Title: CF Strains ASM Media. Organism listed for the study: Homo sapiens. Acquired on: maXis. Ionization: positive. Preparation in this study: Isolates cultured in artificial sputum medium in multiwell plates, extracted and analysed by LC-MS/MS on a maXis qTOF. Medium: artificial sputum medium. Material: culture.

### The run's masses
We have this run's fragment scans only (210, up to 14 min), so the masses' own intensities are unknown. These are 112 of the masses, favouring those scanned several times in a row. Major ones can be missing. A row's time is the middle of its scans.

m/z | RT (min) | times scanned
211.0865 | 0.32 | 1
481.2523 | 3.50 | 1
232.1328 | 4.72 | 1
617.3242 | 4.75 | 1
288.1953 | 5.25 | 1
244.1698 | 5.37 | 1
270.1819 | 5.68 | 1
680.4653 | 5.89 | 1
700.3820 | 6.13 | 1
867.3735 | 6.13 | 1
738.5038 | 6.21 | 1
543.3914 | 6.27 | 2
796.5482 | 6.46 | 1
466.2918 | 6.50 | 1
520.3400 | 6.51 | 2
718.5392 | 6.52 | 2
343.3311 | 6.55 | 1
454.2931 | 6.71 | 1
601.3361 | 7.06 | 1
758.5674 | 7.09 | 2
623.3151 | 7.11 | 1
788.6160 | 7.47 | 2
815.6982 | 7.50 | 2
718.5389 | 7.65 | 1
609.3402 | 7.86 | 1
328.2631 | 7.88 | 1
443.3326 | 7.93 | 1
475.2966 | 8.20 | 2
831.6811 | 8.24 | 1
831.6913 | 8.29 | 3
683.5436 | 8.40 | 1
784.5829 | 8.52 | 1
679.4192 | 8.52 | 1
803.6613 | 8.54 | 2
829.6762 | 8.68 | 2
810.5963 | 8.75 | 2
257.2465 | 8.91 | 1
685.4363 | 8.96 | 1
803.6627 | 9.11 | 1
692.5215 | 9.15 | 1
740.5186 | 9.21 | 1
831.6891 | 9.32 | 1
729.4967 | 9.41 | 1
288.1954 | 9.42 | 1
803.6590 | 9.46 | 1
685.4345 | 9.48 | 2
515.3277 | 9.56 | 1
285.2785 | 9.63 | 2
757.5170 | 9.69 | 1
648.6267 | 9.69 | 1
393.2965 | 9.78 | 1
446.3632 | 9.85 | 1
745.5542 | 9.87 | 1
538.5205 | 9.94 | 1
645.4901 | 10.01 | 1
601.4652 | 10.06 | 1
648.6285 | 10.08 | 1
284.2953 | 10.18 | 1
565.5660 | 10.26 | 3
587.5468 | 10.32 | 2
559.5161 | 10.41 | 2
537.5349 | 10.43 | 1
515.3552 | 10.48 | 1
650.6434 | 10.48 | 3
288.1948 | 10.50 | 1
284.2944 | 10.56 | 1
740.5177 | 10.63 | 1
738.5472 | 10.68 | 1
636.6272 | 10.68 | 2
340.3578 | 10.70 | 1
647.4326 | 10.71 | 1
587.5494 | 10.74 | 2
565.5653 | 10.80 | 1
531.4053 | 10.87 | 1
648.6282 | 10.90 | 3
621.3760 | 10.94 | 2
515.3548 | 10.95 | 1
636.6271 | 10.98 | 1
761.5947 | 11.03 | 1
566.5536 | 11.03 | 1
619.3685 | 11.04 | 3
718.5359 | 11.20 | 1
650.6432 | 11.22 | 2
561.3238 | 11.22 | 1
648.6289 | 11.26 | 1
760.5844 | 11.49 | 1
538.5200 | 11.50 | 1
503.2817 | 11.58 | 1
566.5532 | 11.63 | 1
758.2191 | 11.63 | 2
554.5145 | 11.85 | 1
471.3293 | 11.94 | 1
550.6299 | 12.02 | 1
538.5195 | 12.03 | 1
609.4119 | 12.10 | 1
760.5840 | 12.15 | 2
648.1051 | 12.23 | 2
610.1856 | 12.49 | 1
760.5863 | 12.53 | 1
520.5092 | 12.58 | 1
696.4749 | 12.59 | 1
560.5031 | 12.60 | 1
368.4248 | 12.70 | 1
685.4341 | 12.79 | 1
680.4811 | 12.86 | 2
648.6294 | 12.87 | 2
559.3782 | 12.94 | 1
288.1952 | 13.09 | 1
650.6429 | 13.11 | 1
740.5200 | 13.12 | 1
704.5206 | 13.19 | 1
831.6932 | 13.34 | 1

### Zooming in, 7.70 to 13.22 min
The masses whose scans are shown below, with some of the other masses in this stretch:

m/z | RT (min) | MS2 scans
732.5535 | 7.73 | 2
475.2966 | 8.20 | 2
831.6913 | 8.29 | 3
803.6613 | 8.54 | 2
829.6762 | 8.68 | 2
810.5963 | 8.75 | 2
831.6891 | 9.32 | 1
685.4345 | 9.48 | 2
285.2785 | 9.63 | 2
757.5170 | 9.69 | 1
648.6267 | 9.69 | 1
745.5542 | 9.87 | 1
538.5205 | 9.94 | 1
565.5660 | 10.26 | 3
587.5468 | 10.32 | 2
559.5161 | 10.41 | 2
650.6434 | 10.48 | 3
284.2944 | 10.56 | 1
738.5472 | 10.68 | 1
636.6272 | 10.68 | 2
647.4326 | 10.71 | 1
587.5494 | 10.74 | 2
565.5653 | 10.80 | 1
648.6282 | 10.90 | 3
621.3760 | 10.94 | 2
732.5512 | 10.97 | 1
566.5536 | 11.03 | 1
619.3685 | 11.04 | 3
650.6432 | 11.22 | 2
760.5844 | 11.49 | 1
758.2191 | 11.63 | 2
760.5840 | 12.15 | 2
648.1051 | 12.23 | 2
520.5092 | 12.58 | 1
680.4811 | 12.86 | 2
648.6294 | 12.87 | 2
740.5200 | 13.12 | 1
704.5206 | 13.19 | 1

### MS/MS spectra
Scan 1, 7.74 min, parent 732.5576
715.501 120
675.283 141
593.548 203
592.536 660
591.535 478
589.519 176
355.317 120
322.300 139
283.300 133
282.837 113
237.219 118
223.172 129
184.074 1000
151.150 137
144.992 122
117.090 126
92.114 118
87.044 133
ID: Ion formula probably C40H79NO8P+. Class: Glycerophospholipids.
Peak assignments:
- m/z 87.044 C4H7O2+
- m/z 117.090 C6H13O2+
- m/z 283.300 C19H39O+
- m/z 589.519 C38H69O4+
- m/z 591.535 C38H71O4+ loss of C2H8NO4P
- m/z 593.548 C38H73O4+ loss of C2H6NO4P

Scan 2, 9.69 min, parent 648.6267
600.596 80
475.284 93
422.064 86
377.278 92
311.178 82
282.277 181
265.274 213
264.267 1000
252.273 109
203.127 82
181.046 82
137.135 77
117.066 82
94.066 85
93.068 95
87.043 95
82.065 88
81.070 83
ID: ceramide; Cer 18:1;O2/24:1; C42H81NO3; [M+H]+.
Peak assignments:
- m/z 81.070 C6H9+
- m/z 82.065 C5H8N+
- m/z 87.043 C4H7O2+
- m/z 94.066 C6H8N+
- m/z 264.267 C18H34N+
- m/z 282.277 C18H36NO+

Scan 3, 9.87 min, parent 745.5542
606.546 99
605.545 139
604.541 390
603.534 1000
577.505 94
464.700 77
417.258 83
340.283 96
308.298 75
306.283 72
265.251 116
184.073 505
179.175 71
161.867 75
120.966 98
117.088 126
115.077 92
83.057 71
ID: Ion formula probably C40H78N2O8P+. A better scan would help confirm this.
Peak assignments:
- m/z 115.077 C6H11O2+
- m/z 184.073 C5H15NO4P+
- m/z 265.251 C18H33O+
- m/z 340.283 C20H38NO3+
- m/z 604.541 C35H75NO4P+ loss of C5H3NO4

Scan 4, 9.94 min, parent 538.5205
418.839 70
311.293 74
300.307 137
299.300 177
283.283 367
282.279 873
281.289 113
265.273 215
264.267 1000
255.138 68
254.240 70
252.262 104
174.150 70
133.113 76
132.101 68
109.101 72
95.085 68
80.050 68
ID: [M+H]+ of Cer 18:1;O2/16:0, C34H67NO3 (rule-based lipid annotation).
Peak assignments:
- m/z 80.050 C5H6N+
- m/z 95.085 C7H11+
- m/z 109.101 C8H13+
- m/z 132.101 C6H14NO2+
- m/z 174.150 C9H20NO2+
- m/z 264.267 C18H34N+
- m/z 282.279 C18H36NO+
- m/z 311.293 C20H39O2+

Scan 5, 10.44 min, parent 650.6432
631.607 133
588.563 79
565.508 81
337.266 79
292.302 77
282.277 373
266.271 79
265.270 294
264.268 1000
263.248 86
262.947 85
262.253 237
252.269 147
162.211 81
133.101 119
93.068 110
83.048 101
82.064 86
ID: Fragments are those of a ceramide. Mass fits Cer 18:1;O2/24:0, C42H83NO3, as [M+H]+. Double-bond positions are not determined.
Peak assignments:
- m/z 82.064 C5H8N+
- m/z 133.101 C10H13+
- m/z 252.269 C17H34N+
- m/z 262.253 C18H32N+
- m/z 264.268 C18H34N+
- m/z 282.277 C18H36NO+
- m/z 292.302 C20H38N+

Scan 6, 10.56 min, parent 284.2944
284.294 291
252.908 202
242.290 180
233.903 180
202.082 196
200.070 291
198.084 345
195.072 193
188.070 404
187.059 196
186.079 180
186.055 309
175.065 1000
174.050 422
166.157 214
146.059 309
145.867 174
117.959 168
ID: Ion formula probably C18H38NO+. Some main peaks are unassigned, so the spectrum may be mixed.

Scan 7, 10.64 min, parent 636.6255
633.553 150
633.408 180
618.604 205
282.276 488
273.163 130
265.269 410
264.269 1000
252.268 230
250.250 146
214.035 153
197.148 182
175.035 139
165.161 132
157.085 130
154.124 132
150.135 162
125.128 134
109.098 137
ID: The fragments point to ceramide: Cer 18:1;O2/23:0, C41H81NO3, [M+H]+.
Peak assignments:
- m/z 154.124 C9H16NO+
- m/z 157.085 C8H13O3+
- m/z 252.268 C17H34N+
- m/z 264.269 C18H34N+

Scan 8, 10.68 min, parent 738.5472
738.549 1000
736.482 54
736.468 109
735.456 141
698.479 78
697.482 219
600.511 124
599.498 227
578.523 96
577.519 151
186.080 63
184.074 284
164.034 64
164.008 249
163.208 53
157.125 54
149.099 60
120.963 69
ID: Lipid: PC O-34:5 (C42H76NO7P, [M+H]+).
Peak assignments:
- m/z 164.034 C8H6NO3+
- m/z 184.074 C5H15NO4P+
- m/z 577.519 C37H69O4+ loss of C5H8NO3P
- m/z 600.511 C35H71NO4P+ loss of C7H6O3
- m/z 738.549 C42H77NO7P+ precursor

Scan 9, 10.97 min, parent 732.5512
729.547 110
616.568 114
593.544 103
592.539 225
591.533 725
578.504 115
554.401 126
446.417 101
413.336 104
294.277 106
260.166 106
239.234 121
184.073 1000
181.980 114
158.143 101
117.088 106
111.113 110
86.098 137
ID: Composition C40H79NO8P+; not identified further. Class: Glycerophospholipids.
Peak assignments:
- m/z 86.098 C5H12N+
- m/z 184.073 C5H15NO4P+
- m/z 260.166 C16H22NO2+
- m/z 446.417 C26H56NO4+
- m/z 591.533 C38H71O4+ loss of C2H8NO4P
- m/z 592.539 C34H75NO4P+ loss of C6H4O4

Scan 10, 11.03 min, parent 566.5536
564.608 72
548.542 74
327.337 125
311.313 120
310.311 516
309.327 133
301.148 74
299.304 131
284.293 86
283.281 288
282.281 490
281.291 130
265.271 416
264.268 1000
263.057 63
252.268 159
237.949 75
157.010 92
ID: Lipid: Cer 18:1;O2/18:0 (C36H71NO3, [M+H]+).
Peak assignments:
- m/z 252.268 C17H34N+
- m/z 264.268 C18H34N+
- m/z 282.281 C18H36NO+
- m/z 284.293 C18H38NO+
- m/z 310.311 C20H40NO+
- m/z 548.542 C36H70NO2+ loss of H2O

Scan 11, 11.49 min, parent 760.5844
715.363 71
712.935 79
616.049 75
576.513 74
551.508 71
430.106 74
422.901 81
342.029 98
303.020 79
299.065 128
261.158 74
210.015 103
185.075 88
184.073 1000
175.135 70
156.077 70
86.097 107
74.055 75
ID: Fragments are those of a phosphatidylcholine. Mass fits PC 34:1, C42H82NO8P, as [M+H]+.
Peak assignments:
- m/z 86.097 C5H12N+
- m/z 156.077 C4H15NO3P+
- m/z 184.073 C5H15NO4P+
- m/z 210.015 C5H9NO6P+
- m/z 551.508 C35H67O4+

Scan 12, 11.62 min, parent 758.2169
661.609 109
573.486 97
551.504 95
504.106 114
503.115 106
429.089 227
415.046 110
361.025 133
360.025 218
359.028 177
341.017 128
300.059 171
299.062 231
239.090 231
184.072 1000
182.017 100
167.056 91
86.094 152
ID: Reads as siloxane background ion. A better scan would help confirm this.

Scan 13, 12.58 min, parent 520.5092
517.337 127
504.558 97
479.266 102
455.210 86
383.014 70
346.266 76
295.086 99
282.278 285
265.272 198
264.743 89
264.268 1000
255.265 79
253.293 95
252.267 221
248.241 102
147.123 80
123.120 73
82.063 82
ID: The fragments point to ceramide: Cer 18:1;O2/16:0, C34H67NO3, [M+H-H2O]+. Double-bond positions are not determined.
Peak assignments:
- m/z 252.267 C17H34N+
- m/z 264.268 C18H34N+
- m/z 282.278 C18H36NO+

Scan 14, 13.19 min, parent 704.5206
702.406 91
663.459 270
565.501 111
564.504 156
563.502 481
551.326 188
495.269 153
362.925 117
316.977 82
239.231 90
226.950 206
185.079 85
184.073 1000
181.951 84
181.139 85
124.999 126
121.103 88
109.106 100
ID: Composition C38H75NO8P+; not identified further. Class: Glycerophospholipids.
Peak assignments:
- m/z 124.999 C2H6O4P+
- m/z 184.073 C5H15NO4P+
- m/z 563.502 C36H67O4+ loss of C2H8NO4P

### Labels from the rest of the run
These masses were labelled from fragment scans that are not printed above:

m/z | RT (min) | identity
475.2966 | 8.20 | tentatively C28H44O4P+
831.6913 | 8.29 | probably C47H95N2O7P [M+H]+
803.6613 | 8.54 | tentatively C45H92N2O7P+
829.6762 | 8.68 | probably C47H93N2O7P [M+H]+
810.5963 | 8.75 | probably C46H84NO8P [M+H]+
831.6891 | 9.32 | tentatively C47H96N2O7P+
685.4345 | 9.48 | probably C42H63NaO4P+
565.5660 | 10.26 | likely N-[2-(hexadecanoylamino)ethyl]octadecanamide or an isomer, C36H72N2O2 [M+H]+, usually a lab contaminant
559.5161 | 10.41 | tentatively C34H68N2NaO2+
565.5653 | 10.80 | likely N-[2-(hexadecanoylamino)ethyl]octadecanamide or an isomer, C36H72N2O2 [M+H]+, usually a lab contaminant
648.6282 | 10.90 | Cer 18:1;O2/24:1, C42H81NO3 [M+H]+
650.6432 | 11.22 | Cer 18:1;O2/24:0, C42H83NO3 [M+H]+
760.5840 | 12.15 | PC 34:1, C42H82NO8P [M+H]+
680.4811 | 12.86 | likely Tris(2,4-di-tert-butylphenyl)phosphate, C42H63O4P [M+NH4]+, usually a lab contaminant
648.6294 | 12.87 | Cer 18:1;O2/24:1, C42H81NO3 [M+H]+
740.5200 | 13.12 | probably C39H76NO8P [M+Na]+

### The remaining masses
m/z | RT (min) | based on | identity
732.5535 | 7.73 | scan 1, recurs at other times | tentatively C40H79NO8P+ (perhaps background, or a peak's tail)
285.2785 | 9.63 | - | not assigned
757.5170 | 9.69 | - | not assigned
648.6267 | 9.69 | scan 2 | Cer 18:1;O2/24:1, C42H81NO3 [M+H]+
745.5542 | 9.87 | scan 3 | tentatively C40H78N2O8P+
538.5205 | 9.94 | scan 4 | Cer 18:1;O2/16:0, C34H67NO3 [M+H]+
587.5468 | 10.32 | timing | probably [M+Na]+ of the molecule that gives 565.5660 (likely N-[2-(hexadecanoylamino)ethyl]octadecanamide or an isomer), usually a lab contaminant
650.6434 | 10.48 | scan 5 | Cer 18:1;O2/24:0, C42H83NO3 [M+H]+
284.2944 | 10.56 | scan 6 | tentatively C18H38NO+ (the spectrum may be mixed)
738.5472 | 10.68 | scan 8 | PC O-34:5, C42H76NO7P [M+H]+
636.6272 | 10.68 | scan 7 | Cer 18:1;O2/23:0, C41H81NO3 [M+H]+
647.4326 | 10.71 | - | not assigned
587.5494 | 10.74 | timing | probably [M+Na]+ of the molecule that gives 565.5653 (likely N-[2-(hexadecanoylamino)ethyl]octadecanamide or an isomer), usually a lab contaminant
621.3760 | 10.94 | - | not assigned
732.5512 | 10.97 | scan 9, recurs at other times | C40H79NO8P+ (perhaps background, or a peak's tail)
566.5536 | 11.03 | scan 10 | Cer 18:1;O2/18:0, C36H71NO3 [M+H]+
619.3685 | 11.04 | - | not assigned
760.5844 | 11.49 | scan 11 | PC 34:1, C42H82NO8P [M+H]+
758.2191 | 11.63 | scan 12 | probably a siloxane background ion
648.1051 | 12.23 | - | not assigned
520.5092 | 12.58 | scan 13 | Cer 18:1;O2/16:0, C34H67NO3 [M+H-H2O]+
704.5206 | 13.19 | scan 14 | C38H75NO8P+

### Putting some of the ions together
- At 10.26 min, 2 masses probably come from one molecule, likely N-[2-(hexadecanoylamino)ethyl]octadecanamide or an isomer (C36H72N2O2), usually a lab contaminant: 565.5660 [M+H]+ and 587.5468 [M+Na]+.
- At 10.80 min, 2 masses probably come from one molecule, likely N-[2-(hexadecanoylamino)ethyl]octadecanamide or an isomer (C36H72N2O2), usually a lab contaminant: 565.5653 [M+H]+ and 587.5494 [M+Na]+.